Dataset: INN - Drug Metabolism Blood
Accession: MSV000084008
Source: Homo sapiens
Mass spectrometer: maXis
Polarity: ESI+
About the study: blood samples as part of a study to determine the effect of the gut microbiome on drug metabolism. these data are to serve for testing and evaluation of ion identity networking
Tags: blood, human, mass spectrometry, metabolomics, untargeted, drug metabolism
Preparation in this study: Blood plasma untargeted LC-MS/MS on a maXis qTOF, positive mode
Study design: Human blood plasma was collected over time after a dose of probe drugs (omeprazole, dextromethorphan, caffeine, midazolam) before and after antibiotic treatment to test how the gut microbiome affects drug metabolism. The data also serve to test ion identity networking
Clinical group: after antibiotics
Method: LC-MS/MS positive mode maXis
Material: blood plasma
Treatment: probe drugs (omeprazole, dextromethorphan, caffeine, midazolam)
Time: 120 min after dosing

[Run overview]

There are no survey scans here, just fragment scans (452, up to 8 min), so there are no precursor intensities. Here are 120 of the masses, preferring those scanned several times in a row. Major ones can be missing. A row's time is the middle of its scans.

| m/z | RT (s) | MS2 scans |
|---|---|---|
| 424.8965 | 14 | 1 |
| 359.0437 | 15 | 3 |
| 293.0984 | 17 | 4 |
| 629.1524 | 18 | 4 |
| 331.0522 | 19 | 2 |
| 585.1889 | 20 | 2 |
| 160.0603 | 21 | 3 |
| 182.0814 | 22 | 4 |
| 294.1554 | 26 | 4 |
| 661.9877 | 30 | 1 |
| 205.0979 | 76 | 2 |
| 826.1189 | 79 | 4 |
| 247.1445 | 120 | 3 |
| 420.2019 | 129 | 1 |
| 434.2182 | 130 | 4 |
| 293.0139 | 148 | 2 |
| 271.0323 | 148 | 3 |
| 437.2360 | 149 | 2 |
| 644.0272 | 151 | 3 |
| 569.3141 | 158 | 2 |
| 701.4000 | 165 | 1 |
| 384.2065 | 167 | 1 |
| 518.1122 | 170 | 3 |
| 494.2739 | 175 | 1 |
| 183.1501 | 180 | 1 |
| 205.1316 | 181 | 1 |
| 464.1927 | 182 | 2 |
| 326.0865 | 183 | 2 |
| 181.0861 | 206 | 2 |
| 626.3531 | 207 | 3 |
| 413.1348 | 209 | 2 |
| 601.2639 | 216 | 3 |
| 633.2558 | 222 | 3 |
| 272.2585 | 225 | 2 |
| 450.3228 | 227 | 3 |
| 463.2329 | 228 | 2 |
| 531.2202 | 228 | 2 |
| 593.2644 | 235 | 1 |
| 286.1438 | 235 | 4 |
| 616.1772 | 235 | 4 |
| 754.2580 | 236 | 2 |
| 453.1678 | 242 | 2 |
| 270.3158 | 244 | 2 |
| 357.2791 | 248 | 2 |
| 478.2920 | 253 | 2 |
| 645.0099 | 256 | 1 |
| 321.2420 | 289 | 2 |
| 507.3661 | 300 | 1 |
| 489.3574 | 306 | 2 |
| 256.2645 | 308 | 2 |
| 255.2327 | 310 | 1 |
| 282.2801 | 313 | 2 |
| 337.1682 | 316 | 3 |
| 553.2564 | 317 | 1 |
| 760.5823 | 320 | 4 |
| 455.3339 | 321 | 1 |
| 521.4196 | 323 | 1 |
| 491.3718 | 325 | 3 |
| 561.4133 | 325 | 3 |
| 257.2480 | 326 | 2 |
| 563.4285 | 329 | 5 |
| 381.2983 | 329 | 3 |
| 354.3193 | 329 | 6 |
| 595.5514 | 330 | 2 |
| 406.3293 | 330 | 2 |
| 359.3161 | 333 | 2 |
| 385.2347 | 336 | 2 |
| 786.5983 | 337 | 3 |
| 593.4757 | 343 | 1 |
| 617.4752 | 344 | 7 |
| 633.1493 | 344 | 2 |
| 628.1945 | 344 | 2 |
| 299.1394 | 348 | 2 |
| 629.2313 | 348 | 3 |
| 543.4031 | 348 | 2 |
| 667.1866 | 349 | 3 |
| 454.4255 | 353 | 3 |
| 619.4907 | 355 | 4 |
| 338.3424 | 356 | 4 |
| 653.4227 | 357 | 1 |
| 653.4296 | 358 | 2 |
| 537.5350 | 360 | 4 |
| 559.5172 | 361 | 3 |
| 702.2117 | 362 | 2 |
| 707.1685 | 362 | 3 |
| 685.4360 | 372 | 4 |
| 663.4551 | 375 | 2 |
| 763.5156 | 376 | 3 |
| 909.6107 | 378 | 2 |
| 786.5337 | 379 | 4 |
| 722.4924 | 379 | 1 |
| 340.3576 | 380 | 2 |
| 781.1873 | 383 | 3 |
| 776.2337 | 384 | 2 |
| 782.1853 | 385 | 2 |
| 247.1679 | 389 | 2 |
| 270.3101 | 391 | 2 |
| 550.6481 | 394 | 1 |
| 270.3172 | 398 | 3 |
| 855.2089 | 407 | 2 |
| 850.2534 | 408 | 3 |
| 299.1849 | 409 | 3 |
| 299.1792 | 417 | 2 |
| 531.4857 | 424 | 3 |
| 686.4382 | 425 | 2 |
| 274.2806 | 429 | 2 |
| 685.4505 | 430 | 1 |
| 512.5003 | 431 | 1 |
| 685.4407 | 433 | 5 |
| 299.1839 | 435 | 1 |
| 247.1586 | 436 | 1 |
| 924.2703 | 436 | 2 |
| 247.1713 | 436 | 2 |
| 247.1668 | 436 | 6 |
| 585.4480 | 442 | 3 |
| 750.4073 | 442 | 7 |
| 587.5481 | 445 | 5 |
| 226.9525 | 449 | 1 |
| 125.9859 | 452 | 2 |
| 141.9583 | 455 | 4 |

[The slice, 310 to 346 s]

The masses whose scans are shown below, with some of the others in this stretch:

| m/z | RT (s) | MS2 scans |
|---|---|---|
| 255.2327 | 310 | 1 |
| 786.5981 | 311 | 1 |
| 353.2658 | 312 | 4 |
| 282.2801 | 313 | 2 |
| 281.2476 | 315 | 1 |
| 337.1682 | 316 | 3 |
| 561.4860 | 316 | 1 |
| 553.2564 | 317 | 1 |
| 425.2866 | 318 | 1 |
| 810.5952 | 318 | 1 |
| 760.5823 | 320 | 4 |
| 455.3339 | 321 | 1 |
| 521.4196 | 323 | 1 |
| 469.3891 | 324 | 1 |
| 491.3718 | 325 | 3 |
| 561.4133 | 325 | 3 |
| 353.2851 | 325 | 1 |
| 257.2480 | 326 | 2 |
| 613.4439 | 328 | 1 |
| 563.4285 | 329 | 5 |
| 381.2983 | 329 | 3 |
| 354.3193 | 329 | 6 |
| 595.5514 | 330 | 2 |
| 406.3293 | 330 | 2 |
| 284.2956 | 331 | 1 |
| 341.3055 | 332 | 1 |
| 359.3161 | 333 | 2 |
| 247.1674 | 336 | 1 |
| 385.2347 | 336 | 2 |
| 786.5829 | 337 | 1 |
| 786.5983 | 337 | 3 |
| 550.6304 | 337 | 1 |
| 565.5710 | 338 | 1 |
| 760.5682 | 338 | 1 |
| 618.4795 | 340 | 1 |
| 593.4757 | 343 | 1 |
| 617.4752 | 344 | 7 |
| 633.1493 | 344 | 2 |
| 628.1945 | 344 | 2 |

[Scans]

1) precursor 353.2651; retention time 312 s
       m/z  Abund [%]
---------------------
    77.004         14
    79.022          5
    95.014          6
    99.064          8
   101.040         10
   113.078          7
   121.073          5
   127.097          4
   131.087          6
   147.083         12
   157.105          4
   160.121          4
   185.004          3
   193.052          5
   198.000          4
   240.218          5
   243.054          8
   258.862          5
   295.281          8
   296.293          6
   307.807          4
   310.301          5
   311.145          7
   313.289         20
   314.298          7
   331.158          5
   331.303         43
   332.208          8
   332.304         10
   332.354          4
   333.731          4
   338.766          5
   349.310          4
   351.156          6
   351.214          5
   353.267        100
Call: The ion is C19H38NaO4+. Another ion of the same compound would help confirm this.

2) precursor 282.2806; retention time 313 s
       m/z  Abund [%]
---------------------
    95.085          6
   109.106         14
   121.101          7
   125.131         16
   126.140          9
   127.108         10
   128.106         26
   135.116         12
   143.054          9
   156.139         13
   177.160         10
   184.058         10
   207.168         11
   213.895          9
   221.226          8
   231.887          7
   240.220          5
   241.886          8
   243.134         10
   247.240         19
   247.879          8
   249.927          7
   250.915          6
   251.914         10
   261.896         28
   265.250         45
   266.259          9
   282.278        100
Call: Ion C18H36NO+, likely [M+H]+ of C18H35NO; structure open. (p = 0.77).
Peak formulas, by exact mass:
m/z 95.085 C7H11+
m/z 121.101 C9H13+
m/z 125.131 C9H17+
m/z 128.106 C7H14NO+
m/z 135.116 C10H15+
m/z 156.139 C9H18NO+
m/z 221.226 C16H29+ (loss of C2H7NO)
m/z 247.240 C18H31+ (loss of H2O + NH3)
m/z 265.250 C18H33O+ (loss of NH3)
m/z 282.278 C18H36NO+ (precursor)

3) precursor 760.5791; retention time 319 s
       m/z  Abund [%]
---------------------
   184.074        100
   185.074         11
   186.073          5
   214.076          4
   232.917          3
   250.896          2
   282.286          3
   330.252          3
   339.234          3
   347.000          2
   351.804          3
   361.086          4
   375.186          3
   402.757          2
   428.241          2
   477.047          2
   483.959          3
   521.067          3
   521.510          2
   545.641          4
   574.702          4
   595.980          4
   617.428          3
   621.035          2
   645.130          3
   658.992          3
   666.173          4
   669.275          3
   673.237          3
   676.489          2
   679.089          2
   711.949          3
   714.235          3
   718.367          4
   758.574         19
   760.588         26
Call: A weak lead: PC 34:1, C42H82NO8P, [M+H]+. This scan alone may not settle the call. (p = 0.64)

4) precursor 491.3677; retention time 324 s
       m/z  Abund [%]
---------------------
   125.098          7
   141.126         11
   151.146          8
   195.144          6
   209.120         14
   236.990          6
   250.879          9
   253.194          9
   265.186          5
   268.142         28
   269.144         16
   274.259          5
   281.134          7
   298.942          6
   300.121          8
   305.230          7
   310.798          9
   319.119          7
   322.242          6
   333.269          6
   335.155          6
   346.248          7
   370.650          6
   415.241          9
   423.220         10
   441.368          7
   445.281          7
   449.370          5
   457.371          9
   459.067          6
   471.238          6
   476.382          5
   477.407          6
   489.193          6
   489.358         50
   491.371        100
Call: Tentative composition C30H51O5+. This scan alone may not settle the call.

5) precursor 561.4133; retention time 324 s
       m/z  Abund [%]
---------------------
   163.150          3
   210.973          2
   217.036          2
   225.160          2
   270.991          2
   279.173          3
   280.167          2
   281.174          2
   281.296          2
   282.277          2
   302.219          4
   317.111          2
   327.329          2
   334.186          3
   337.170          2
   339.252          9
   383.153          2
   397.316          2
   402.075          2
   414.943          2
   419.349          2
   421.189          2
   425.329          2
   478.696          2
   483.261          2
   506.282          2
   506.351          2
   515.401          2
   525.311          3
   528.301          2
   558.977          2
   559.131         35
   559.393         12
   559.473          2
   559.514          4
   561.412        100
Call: Tentative composition C32H58NaO6+. This scan alone may not settle the call.

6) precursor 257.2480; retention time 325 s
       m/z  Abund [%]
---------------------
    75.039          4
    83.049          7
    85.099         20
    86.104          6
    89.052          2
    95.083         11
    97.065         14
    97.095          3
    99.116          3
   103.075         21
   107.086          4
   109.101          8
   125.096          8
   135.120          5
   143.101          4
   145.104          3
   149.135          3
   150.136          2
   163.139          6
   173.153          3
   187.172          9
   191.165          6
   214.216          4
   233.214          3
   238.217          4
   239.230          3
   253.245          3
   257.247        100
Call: Ion C16H33O2+, likely [M+H]+ of C16H32O2; structure open. (p = 0.90). Likely class: Fatty Acyls.
Peak formulas, by exact mass:
m/z 83.049 C5H7O+
m/z 85.099 C6H13+
m/z 97.065 C6H9O+
m/z 99.116 C7H15+
m/z 103.075 C5H11O2+
m/z 107.086 C8H11+
m/z 109.101 C8H13+
m/z 125.096 C8H13O+
m/z 173.153 C10H21O2+ (loss of C6H12)
m/z 257.247 C16H33O2+ (precursor)
Ranked candidates for C16H32O2 [M+H]+:
Methyl pentadecanoate, CCCCCCCCCCCCCCC(=O)OC (0.34)
Tetradecyl acetate, CCCCCCCCCCCCCCOC(C)=O (0.07)
not listed (0.59)

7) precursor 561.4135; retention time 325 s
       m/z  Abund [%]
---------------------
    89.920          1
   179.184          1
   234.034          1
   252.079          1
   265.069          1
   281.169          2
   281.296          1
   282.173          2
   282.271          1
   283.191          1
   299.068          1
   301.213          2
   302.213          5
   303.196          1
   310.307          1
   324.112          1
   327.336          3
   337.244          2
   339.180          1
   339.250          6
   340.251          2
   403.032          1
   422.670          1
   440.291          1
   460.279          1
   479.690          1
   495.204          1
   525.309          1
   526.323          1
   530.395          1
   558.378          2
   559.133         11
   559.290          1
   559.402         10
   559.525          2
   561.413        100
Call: Tentative composition C32H58NaO6+. This scan alone may not settle the call.

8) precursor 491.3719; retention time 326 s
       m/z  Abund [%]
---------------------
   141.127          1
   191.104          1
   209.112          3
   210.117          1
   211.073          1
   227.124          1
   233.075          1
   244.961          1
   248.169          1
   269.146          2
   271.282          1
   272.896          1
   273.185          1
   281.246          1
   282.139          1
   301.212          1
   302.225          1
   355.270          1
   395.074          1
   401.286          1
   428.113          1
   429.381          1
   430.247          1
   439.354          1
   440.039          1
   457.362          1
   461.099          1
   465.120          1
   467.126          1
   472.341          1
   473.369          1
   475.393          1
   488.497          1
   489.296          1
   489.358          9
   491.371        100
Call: Tentative composition C30H51O5+. This scan alone may not settle the call.

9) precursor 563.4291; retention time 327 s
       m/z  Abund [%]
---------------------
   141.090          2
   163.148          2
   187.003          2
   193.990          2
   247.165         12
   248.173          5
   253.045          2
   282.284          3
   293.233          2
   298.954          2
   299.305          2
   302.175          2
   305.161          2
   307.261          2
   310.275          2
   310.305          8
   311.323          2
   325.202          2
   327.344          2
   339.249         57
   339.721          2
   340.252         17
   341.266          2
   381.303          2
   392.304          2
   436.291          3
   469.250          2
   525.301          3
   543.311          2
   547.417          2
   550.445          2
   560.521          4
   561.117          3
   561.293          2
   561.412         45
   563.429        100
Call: Ion C32H60NaO6+, likely [M+Na]+ of C32H60O6; structure open.

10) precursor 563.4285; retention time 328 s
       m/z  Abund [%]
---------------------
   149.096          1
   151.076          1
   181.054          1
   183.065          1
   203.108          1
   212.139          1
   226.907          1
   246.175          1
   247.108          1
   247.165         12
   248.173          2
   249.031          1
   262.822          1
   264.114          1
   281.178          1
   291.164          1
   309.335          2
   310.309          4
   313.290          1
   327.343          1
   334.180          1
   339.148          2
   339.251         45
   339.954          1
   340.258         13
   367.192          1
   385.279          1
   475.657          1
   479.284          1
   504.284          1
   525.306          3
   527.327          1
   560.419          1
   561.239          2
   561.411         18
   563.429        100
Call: Ion C32H60NaO6+, likely [M+Na]+ of C32H60O6; structure open. (p = 0.73).
Peak formulas, by exact mass:
m/z 247.165 C14H24NaO2+
m/z 563.429 C32H60NaO6+ (precursor)

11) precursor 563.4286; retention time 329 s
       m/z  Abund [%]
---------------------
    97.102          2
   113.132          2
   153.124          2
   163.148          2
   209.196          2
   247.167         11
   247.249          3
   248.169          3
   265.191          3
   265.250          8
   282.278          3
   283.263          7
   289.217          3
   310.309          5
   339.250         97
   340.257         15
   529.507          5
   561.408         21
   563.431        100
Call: Ion C32H60NaO6+, likely [M+Na]+ of C32H60O6; structure open. This scan alone may not settle the call. (p = 0.72).
Peak formulas, by exact mass:
m/z 283.263 C18H35O2+
m/z 563.431 C32H60NaO6+ (precursor)

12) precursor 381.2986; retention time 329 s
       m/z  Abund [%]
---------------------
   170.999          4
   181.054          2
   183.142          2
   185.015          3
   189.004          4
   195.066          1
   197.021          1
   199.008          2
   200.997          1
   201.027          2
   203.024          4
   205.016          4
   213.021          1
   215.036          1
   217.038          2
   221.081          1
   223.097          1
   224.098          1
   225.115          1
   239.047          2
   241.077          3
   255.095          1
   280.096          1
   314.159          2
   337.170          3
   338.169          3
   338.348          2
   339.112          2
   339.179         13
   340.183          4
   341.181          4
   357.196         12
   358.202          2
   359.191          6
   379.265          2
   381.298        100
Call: The ion is C21H42NaO4+. Another ion of the same compound would help confirm this.

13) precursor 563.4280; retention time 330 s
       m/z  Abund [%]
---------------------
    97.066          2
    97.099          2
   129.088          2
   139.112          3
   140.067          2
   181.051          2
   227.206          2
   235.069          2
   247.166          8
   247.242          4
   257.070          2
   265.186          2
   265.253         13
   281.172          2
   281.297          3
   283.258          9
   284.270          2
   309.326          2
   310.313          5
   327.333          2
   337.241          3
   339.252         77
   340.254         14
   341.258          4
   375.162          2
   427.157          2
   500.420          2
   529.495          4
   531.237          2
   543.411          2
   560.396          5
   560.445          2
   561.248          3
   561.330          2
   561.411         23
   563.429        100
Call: Ion C32H60NaO6+, likely [M+Na]+ of C32H60O6; structure open. This scan alone may not settle the call. (p = 0.72).
Peak formulas, by exact mass:
m/z 247.166 C14H24NaO2+
m/z 563.429 C32H60NaO6+ (precursor)

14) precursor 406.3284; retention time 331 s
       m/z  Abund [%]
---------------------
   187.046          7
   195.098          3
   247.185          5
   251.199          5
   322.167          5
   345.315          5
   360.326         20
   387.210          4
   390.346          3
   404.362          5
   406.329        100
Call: Tentative composition C25H44NO3+. This scan alone may not settle the call.

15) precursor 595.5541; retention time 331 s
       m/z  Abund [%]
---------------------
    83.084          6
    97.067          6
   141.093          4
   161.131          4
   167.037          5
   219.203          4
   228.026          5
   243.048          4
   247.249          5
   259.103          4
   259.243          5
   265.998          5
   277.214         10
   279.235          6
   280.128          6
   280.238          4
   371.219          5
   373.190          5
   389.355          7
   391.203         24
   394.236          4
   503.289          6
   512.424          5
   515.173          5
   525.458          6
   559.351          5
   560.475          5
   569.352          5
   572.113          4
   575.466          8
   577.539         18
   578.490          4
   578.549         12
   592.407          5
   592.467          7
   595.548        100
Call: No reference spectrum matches. No formula scored well. Neutral losses: H2O to 577.539. Fragments with one fitting formula: 141.093 C8H13O2+, 83.084 C6H11+.

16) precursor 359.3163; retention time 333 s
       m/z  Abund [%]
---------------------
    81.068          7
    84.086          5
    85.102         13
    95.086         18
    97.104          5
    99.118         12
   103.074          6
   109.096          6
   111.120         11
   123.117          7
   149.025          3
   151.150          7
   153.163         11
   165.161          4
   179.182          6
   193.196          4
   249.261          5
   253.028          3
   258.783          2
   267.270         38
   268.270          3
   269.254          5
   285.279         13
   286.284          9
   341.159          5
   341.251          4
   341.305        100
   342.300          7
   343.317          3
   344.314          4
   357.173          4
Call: A weak lead: MG 18:0, C21H42O4, [M+H]+. (p = 0.70).
Peak formulas, by exact mass:
m/z 81.068 C6H9+
m/z 85.102 C6H13+
m/z 95.086 C7H11+
m/z 99.118 C7H15+
m/z 103.074 C5H11O2+
m/z 123.117 C9H15+
m/z 153.163 C11H21+
m/z 193.196 C14H25+
m/z 267.270 C18H35O+ (loss of C3H8O3)
m/z 285.279 C18H37O2+ (loss of C3H6O2)
m/z 341.305 C21H41O3+ (loss of H2O)

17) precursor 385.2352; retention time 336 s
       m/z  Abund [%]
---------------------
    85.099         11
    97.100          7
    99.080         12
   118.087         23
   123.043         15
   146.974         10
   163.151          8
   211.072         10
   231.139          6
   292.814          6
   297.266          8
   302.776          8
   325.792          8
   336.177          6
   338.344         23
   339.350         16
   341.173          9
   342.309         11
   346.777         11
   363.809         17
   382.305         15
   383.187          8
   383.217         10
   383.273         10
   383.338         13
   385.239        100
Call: Tentative composition C22H34NaO4+. This scan alone may not settle the call.

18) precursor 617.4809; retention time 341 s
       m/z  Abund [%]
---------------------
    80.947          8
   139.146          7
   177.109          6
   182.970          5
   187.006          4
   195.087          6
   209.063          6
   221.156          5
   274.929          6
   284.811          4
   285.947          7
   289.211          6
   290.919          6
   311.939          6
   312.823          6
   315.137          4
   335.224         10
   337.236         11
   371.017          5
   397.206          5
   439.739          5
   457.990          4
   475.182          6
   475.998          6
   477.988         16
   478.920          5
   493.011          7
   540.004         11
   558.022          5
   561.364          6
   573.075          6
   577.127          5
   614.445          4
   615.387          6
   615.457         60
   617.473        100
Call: Tentative composition C36H66NaO6+. This scan alone may not settle the call.

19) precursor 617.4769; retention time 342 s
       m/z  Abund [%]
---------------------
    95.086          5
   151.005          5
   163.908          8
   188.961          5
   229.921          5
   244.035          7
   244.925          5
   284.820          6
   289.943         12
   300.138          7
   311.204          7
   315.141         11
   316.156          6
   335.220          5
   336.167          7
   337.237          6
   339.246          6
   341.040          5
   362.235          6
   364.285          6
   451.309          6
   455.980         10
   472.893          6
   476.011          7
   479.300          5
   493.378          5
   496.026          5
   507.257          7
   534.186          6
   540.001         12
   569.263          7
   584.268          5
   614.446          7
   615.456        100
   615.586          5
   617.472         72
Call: Tentative composition C36H66NaO6+. This scan alone may not settle the call.

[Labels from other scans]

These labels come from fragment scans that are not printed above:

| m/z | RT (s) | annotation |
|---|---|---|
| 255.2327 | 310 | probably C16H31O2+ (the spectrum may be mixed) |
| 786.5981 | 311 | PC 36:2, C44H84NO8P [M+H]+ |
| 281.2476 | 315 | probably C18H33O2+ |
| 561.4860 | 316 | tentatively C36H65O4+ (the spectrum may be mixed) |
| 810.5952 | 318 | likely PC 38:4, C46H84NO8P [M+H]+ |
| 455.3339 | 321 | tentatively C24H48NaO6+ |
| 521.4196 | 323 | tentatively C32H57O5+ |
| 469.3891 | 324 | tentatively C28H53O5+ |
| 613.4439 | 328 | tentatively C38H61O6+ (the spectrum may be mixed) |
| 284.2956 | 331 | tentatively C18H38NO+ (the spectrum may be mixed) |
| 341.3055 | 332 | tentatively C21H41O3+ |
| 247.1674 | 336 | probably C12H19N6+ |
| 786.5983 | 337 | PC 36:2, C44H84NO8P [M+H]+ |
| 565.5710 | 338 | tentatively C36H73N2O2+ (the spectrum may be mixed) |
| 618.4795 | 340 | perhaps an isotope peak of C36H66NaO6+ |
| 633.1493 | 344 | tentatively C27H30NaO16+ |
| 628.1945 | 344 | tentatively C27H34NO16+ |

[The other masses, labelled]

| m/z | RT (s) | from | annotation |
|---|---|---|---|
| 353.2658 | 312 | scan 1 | probably C19H38NaO4+ |
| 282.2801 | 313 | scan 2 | probably C18H35NO [M+H]+ |
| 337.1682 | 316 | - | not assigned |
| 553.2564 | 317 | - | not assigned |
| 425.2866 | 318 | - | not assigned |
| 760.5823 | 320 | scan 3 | tentatively PC 34:1, C42H82NO8P [M+H]+ |
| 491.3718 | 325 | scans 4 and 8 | tentatively C30H51O5+ |
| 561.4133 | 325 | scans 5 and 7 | tentatively C32H58NaO6+ |
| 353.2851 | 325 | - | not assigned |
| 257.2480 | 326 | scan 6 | probably C16H32O2 [M+H]+ |
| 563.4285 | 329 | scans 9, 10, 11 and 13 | probably C32H60O6 [M+Na]+ |
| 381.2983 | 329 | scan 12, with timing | probably [M+Na]+ of the molecule that gives 359.3161 (tentatively MG 18:0) |
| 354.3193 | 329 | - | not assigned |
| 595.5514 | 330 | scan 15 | not assigned |
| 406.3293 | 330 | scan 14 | tentatively C25H44NO3+ |
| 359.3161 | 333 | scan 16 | tentatively MG 18:0, C21H42O4 [M+H]+ |
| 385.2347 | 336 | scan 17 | tentatively C22H34NaO4+ |
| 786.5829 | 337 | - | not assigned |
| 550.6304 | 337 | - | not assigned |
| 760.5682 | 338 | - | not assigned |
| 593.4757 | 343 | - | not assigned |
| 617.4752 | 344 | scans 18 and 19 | tentatively C36H66NaO6+ |

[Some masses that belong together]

- At 333 s, 2 masses probably come from one molecule, tentatively MG 18:0 (C21H42O4): 359.3161 [M+H]+ and 381.2983 [M+Na]+.